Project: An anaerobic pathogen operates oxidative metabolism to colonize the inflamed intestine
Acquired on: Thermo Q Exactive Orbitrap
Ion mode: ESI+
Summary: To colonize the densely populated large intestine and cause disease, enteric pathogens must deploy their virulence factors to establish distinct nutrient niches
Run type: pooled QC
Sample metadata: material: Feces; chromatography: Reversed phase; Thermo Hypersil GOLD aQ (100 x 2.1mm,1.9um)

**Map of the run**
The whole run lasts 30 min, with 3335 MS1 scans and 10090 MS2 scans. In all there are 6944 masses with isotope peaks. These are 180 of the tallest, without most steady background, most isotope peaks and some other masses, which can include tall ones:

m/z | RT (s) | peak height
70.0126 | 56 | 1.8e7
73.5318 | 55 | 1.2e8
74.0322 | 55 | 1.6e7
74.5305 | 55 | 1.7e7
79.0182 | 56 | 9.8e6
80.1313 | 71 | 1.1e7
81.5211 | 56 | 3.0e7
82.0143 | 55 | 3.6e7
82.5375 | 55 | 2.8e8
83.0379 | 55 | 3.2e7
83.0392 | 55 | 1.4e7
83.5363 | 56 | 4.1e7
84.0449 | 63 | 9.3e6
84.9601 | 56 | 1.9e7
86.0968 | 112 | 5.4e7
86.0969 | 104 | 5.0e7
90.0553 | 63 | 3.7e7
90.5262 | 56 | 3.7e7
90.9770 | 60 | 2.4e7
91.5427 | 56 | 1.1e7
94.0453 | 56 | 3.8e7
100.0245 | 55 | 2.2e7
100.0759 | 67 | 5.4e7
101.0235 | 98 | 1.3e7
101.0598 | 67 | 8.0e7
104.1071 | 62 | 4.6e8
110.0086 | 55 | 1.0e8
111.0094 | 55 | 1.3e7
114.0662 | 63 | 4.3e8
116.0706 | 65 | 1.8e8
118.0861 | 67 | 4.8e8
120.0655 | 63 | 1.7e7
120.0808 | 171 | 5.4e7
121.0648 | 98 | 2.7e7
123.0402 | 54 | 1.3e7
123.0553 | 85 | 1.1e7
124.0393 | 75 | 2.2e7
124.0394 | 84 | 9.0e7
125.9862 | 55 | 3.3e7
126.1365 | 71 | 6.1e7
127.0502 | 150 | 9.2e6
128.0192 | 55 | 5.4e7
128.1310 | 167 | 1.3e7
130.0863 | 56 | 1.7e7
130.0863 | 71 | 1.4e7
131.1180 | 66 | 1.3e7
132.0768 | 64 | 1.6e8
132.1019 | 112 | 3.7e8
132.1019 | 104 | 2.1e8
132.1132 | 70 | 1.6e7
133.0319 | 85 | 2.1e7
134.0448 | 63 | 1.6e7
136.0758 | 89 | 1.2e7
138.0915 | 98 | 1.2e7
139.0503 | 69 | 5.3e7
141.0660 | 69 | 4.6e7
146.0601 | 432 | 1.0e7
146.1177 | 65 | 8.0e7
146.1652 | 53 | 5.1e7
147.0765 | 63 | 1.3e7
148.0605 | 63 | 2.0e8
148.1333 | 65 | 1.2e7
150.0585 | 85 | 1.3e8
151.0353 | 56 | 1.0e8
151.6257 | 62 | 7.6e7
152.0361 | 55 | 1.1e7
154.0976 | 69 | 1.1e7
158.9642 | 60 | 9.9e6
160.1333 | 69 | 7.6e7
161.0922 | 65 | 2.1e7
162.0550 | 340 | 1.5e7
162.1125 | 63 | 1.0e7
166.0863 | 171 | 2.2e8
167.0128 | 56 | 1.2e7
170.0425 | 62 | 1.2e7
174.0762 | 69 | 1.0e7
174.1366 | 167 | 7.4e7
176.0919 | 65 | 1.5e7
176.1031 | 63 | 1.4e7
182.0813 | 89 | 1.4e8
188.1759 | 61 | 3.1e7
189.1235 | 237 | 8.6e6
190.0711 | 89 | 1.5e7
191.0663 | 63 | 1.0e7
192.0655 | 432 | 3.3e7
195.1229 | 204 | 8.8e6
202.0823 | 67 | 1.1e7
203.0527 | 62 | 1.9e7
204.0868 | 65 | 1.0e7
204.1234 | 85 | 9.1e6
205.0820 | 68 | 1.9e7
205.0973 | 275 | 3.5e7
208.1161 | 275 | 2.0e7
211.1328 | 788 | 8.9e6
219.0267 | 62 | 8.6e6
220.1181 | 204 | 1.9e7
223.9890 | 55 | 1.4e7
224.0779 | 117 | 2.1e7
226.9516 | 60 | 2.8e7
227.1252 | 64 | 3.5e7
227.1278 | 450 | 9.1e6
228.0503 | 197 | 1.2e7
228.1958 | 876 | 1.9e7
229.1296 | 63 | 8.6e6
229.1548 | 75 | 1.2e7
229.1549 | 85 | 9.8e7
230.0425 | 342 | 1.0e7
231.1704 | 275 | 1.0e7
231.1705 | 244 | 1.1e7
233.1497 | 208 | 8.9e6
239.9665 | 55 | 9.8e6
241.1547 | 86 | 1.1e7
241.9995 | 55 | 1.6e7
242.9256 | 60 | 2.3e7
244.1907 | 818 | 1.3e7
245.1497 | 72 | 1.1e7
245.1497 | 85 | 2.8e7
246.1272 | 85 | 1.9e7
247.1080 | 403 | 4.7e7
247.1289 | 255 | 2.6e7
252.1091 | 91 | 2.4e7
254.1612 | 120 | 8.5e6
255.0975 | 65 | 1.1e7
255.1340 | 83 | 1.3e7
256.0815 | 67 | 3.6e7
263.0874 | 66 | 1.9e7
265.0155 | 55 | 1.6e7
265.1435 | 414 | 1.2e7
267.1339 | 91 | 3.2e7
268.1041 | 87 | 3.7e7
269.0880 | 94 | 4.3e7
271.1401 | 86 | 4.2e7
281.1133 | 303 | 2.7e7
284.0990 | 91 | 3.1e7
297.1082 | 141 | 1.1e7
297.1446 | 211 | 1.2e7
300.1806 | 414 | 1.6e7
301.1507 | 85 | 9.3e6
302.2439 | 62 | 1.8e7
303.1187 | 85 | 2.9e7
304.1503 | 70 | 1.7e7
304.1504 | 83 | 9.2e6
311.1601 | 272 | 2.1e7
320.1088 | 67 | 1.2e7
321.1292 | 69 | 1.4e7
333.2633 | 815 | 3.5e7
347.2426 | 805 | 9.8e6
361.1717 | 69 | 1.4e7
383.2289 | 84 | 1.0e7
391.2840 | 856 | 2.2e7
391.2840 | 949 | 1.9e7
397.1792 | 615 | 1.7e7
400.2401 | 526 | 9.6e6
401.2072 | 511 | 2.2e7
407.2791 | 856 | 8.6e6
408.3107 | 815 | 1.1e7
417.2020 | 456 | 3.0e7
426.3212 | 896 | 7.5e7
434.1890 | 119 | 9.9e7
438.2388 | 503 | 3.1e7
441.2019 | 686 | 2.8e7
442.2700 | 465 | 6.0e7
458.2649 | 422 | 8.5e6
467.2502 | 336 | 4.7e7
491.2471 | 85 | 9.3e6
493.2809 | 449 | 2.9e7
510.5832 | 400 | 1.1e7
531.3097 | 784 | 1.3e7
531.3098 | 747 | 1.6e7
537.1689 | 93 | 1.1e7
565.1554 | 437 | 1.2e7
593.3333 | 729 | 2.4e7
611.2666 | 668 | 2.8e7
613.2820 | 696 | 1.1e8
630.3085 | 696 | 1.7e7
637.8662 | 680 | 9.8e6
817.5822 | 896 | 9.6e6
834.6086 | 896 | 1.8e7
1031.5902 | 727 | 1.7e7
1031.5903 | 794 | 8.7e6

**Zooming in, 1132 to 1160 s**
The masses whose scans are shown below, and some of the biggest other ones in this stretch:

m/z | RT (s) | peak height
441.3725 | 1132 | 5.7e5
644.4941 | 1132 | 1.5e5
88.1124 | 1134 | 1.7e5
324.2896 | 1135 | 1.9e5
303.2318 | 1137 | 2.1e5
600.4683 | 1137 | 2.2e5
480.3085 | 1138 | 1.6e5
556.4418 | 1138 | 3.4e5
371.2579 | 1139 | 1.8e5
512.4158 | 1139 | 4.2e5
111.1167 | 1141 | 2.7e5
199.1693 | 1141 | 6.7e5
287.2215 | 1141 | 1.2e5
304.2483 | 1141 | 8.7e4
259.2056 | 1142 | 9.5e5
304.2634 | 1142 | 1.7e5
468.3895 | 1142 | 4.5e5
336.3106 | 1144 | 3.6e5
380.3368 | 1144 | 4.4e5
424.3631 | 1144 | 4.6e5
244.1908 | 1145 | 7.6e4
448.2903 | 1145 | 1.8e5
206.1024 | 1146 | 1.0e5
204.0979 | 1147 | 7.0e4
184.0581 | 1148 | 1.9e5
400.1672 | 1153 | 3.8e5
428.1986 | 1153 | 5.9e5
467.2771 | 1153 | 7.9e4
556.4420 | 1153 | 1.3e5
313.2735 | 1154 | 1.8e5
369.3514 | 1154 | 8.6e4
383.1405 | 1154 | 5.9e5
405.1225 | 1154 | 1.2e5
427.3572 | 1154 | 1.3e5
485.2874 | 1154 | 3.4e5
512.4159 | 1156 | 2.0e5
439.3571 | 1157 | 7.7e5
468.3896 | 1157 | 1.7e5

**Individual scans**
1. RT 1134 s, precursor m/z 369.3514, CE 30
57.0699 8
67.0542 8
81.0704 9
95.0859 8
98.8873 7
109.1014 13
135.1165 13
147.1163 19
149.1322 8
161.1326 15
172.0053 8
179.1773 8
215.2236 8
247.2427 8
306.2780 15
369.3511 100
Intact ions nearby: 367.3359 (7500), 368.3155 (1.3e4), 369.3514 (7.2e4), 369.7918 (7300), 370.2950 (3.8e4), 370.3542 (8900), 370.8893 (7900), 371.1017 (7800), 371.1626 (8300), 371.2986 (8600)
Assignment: [M+H-H2O]+ of C27H46O; a weak lead is Cholesterol, CC(C)CCCC(C)C1CCC2C3CC=C4CC(O)CCC4(C)C3CCC12C or something close to it. (p = 0.60).
Assigned peaks: 57.0699 C4H9+ | 67.0542 C5H7+ | 81.0704 C6H9+ | 95.0859 C7H11+ | 109.1014 C8H13+ | 135.1165 C10H15+ | 147.1163 C11H15+ | 149.1322 C11H17+ | 161.1326 C12H17+ | 247.2427 C18H31+ | 369.3511 precursor
Ranked candidates: 13% Cholesterol, CC(C)CCCC(C)C1CCC2C3CC=C4CC(O)CCC4(C)C3CCC12C as [M+H-H2O]+ | 7% C=CC(C(C)C)C(C)C1CCC2C3CC=C4CCCCC4(C)C3CCC12C as [M+H]+ | 7% C=C(CCCC(C)C)C1CCC2C3CC=C4CCCCC4(C)C3CCC12C as [M+H]+ | 3% CC(CCCC1CC1)C1CCC2C3CC=C4CCCCC4(C)C3CCC12C as [M+H]+ | 70% not listed

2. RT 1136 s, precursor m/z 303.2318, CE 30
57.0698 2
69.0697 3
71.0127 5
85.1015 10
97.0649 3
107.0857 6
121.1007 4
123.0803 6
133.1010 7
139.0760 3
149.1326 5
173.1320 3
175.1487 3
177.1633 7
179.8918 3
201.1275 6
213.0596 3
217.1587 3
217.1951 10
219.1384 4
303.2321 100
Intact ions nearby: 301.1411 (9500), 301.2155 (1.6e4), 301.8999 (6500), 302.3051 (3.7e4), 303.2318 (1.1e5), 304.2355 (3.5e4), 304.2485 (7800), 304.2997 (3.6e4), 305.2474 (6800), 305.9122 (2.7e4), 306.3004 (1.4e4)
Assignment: Ion formula C20H31O2+; adduct and structure open. (p = 0.99).
Assigned peaks: 57.0698 C4H9+ | 69.0697 C5H9+ | 71.0127 C3H3O2+ | 85.1015 C6H13+ | 97.0649 C6H9O+ | 107.0857 C8H11+ | 121.1007 C9H13+ | 123.0803 C8H11O+ | 133.1010 C10H13+ | 139.0760 C8H11O2+ | 149.1326 C11H17+ | 173.1320 C13H17+ | 175.1487 C13H19+ | 177.1633 C13H21+ | 201.1275 C14H17O+ | 217.1587 C15H21O+ loss of C5H10O | 217.1951 C16H25+ loss of C4H6O2 | 219.1384 C14H19O2+ loss of C6H12 | 303.2321 precursor

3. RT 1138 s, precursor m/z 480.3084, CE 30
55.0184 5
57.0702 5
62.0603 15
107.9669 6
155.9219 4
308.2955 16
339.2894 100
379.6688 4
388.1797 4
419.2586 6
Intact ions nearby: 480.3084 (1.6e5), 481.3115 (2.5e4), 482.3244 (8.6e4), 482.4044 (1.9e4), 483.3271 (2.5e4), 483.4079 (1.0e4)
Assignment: Fragments are those of a lysophosphatidylethanolamine. Mass fits LPE 18:1, C23H46NO7P, as [M+H]+.
Assigned peaks: 55.0184 C3H3O+ | 57.0702 C4H9+ | 62.0603 C2H8NO+ | 308.2955 C20H38NO+ | 339.2894 C21H39O3+

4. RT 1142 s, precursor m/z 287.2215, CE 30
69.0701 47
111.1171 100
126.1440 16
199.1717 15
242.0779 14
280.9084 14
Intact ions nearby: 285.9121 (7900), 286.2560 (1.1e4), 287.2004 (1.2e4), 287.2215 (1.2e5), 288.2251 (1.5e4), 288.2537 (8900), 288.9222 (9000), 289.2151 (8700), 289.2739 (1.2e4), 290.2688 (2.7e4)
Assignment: Likely 2,2,4-Trimethyl-1,3-pentadienol diisobutyrate, CC(C)C(=O)OCC(C)(C)C(OC(=O)C(C)C)C(C)C (C16H30O4, [M+H]+). (p = 0.90).
Assigned peaks: 69.0701 C5H9+ | 111.1171 C8H15+
Ranked candidates for C16H30O4 [M+H]+: 90% 2,2,4-Trimethyl-1,3-pentadienol diisobutyrate, CC(C)C(=O)OCC(C)(C)C(OC(=O)C(C)C)C(C)C | 10% not listed

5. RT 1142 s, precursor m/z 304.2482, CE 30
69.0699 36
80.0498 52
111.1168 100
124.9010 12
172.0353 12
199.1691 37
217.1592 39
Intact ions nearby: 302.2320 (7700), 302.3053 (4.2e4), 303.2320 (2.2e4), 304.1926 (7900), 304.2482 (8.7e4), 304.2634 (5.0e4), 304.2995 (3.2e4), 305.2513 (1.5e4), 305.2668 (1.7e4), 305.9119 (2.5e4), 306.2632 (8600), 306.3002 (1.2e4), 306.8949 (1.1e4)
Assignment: Appears at about the same time as scan 4, and the two masses fit one molecule, C16H30O4, as [M+H]+ there and [M+NH4]+ here. So this ion is probably C16H34NO4+.
Assigned peaks: 69.0699 C5H9+ | 111.1168 C8H15+ | 199.1691 C12H23O2+

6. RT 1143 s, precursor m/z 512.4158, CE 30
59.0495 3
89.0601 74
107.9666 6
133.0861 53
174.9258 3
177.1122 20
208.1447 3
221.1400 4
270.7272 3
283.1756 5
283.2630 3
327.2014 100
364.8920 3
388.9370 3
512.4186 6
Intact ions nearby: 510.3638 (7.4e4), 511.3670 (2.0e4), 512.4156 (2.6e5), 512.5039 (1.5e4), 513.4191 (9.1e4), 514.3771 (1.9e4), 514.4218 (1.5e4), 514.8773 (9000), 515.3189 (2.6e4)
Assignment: Ion C26H58NO8+, likely [M+NH4]+ of C26H54O8; structure open. (p = 0.94).
Assigned peaks: 89.0601 C4H9O2+ | 133.0861 C6H13O3+ | 177.1122 C8H17O4+ | 283.1756 C12H27O7+ | 327.2014 C14H31O8+ | 512.4186 precursor

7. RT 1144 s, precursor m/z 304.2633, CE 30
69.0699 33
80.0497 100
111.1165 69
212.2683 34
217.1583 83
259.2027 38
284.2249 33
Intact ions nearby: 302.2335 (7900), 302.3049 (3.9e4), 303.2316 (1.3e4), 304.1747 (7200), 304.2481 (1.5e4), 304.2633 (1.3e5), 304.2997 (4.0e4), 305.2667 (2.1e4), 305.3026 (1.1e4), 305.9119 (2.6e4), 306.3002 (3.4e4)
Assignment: Ion formula C20H34NO+; adduct and structure open. (p = 0.97).
Assigned peaks: 69.0699 C5H9+ | 80.0497 C5H6N+ | 111.1165 C8H15+ | 217.1583 C15H21O+ loss of C5H13N

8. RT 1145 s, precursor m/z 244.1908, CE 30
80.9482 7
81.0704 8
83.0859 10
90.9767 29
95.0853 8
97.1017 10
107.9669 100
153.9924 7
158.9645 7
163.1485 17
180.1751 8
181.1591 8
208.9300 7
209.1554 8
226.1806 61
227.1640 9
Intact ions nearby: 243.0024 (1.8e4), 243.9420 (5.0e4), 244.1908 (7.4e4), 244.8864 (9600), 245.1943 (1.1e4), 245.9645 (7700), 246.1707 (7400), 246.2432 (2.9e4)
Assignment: Ion C13H26NO3+, likely [M+H]+ of C13H25NO3; structure open. Some main peaks are unassigned, so the spectrum may be mixed.

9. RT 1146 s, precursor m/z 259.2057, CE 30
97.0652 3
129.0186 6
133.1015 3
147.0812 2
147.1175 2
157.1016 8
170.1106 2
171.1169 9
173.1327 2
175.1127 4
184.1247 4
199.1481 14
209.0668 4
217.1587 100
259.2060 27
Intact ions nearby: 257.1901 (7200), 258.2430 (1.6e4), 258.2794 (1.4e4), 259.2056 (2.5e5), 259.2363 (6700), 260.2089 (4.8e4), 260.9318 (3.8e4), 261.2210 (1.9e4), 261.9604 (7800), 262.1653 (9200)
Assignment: Ion formula C18H27O+; adduct and structure open. (p = 0.94).
Assigned peaks: 157.1016 C12H13+ | 171.1169 C13H15+ loss of C5H12O | 175.1127 C12H15O+ loss of C6H12 | 199.1481 C15H19+ loss of C3H8O | 217.1587 C15H21O+ loss of C3H6 | 259.2060 precursor

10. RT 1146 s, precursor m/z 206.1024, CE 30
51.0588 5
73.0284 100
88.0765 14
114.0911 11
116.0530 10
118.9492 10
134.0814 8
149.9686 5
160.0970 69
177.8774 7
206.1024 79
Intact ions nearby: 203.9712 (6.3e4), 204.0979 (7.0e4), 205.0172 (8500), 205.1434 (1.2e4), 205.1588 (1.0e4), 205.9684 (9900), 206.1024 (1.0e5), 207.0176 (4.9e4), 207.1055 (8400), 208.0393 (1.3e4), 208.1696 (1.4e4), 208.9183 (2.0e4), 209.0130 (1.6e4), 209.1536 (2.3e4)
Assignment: Ion C8H16NO5+, likely [M+H]+ of C8H15NO5; structure open. (p = 0.88). Likely class: Carboxylic acids and derivatives.
Assigned peaks: 73.0284 C3H5O2+ | 88.0765 C4H10NO+ | 114.0911 C6H12NO+ loss of C2H4O4 | 134.0814 C5H12NO3+ loss of C3H4O2 | 160.0970 C7H14NO3+ loss of CH2O2 | 206.1024 precursor
Ranked candidates for C8H15NO5 [M+H]+: 12% O=COCCN(CCO)CCOC=O (in silico) | 88% not listed

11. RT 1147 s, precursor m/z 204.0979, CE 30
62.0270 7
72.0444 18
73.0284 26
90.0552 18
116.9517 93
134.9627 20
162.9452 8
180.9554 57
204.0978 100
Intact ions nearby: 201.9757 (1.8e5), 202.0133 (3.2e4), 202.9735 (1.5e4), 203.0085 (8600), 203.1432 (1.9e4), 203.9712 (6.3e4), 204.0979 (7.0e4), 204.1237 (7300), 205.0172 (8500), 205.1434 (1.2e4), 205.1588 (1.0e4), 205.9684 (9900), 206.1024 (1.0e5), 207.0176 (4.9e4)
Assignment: Best ion formula, uncertain: C7H14N3O4+. The call may need more than this one scan. Some main peaks are unassigned, so the spectrum may be mixed. The spectrum may be mixed.

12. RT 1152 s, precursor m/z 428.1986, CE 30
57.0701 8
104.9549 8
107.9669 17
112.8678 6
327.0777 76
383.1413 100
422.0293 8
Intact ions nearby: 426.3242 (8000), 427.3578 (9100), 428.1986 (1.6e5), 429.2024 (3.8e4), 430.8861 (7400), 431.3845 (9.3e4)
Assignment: Precursor loses C2H7N to 383.1413. Candidate ion formulas, none certain: C24H31NO4P+ 0.70. Top candidate: [M+H]+ of C24H30NO4P. Assuming C24H31NO4P+: assigned ions: 383.1413 C22H24O4P+, 327.0777 C18H16O4P+, 57.0701 C4H9+.

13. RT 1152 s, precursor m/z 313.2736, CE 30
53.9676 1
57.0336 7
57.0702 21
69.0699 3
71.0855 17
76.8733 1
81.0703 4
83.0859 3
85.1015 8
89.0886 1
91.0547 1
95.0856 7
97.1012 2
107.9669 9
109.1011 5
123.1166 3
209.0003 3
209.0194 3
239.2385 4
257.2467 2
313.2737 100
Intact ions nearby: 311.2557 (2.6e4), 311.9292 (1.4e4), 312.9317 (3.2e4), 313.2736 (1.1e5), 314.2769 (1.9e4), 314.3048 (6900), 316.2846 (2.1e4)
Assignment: Ion formula C19H37O3+; adduct and structure open. (p = 1.00).
Assigned peaks: 57.0336 C3H5O+ | 57.0702 C4H9+ | 69.0699 C5H9+ | 71.0855 C5H11+ | 81.0703 C6H9+ | 83.0859 C6H11+ | 85.1015 C6H13+ | 91.0547 C7H7+ | 95.0856 C7H11+ | 97.1012 C7H13+ | 109.1011 C8H13+ | 123.1166 C9H15+ | 313.2737 precursor

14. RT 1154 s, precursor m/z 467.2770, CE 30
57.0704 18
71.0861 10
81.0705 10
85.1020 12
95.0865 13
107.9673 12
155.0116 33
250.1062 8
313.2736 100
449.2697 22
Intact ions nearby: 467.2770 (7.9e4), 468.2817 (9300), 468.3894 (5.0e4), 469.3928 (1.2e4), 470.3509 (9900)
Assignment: Best ion formula, uncertain: C22H44O8P+. (p = 0.68).
Assigned peaks: 57.0704 C4H9+ | 71.0861 C5H11+ | 81.0705 C6H9+ | 85.1020 C6H13+ | 95.0865 C7H11+ | 313.2736 C19H37O3+

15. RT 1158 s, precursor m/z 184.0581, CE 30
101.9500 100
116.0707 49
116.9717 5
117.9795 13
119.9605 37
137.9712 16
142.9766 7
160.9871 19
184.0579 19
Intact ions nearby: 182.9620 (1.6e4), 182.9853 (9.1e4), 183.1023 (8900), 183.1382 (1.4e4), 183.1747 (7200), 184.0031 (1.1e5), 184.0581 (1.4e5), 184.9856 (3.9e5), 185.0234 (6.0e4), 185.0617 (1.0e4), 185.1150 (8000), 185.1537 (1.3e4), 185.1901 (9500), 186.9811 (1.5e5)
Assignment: Reads as inorganic or metal-containing ion. (p = 0.80)

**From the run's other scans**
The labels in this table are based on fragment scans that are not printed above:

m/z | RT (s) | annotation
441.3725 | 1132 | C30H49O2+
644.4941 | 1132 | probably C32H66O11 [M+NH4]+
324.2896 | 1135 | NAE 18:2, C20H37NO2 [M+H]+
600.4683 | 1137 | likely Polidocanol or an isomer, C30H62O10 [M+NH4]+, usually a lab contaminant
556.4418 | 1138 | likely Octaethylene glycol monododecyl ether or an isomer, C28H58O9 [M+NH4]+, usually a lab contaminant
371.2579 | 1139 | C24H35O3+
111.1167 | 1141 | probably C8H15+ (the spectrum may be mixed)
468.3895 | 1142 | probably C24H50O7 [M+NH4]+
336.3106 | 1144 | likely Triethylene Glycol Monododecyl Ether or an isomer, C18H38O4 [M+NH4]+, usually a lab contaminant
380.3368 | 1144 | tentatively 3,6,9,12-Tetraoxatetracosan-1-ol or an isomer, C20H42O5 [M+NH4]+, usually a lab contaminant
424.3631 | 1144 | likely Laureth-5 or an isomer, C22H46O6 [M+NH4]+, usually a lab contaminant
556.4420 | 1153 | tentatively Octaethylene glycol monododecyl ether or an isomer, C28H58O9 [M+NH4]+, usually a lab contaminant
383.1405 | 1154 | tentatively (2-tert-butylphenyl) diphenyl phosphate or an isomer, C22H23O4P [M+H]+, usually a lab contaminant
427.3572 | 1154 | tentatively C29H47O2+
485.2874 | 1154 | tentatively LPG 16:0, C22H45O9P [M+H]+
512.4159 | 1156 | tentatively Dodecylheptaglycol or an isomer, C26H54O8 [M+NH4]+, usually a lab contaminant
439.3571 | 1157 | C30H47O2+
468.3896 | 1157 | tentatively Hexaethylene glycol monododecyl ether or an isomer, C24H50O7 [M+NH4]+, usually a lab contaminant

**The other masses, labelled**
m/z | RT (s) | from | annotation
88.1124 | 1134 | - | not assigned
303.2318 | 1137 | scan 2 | C20H31O2+
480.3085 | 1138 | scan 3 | LPE 18:1, C23H46NO7P [M+H]+
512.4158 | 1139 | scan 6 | probably C26H54O8 [M+NH4]+
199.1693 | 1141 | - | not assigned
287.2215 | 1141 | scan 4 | likely 2,2,4-Trimethyl-1,3-pentadienol diisobutyrate, C16H30O4 [M+H]+, usually a lab contaminant
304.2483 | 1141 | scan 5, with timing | probably [M+NH4]+ of the molecule that gives 287.2215 (C16H30O4), usually a lab contaminant
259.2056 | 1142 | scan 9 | C18H27O+
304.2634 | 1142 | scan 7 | C20H34NO+
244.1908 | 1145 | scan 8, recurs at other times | probably C13H25NO3 [M+H]+ (the spectrum may be mixed) (perhaps background, or a peak's tail)
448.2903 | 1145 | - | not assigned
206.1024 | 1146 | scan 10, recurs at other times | probably C8H15NO5 [M+H]+ (perhaps background, or a peak's tail)
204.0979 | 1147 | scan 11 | tentatively C7H14N3O4+ (the spectrum may be mixed)
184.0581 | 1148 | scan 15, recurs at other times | probably an inorganic or metal-containing ion (perhaps background, or a peak's tail)
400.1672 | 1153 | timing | probably [M+NH4]+ of the molecule that gives 383.1405 (tentatively (2-tert-butylphenyl) diphenyl phosphate or an isomer), usually a lab contaminant
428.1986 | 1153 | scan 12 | not assigned
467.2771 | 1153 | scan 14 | tentatively C22H44O8P+
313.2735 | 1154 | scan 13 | C19H37O3+
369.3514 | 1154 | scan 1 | tentatively Cholesterol or an isomer, C27H46O [M+H-H2O]+
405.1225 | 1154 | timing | probably [M+Na]+ of the molecule that gives 383.1405 (tentatively (2-tert-butylphenyl) diphenyl phosphate or an isomer), usually a lab contaminant

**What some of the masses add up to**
- At 1141 s, 2 masses probably come from one molecule, likely 2,2,4-Trimethyl-1,3-pentadienol diisobutyrate (C16H30O4), usually a lab contaminant: 287.2215 [M+H]+ and 304.2483 [M+NH4]+.
- At 1154 s, 3 masses probably come from one molecule, tentatively (2-tert-butylphenyl) diphenyl phosphate or an isomer (C22H23O4P), usually a lab contaminant: 383.1405 [M+H]+, 405.1225 [M+Na]+ and 400.1672 [M+NH4]+.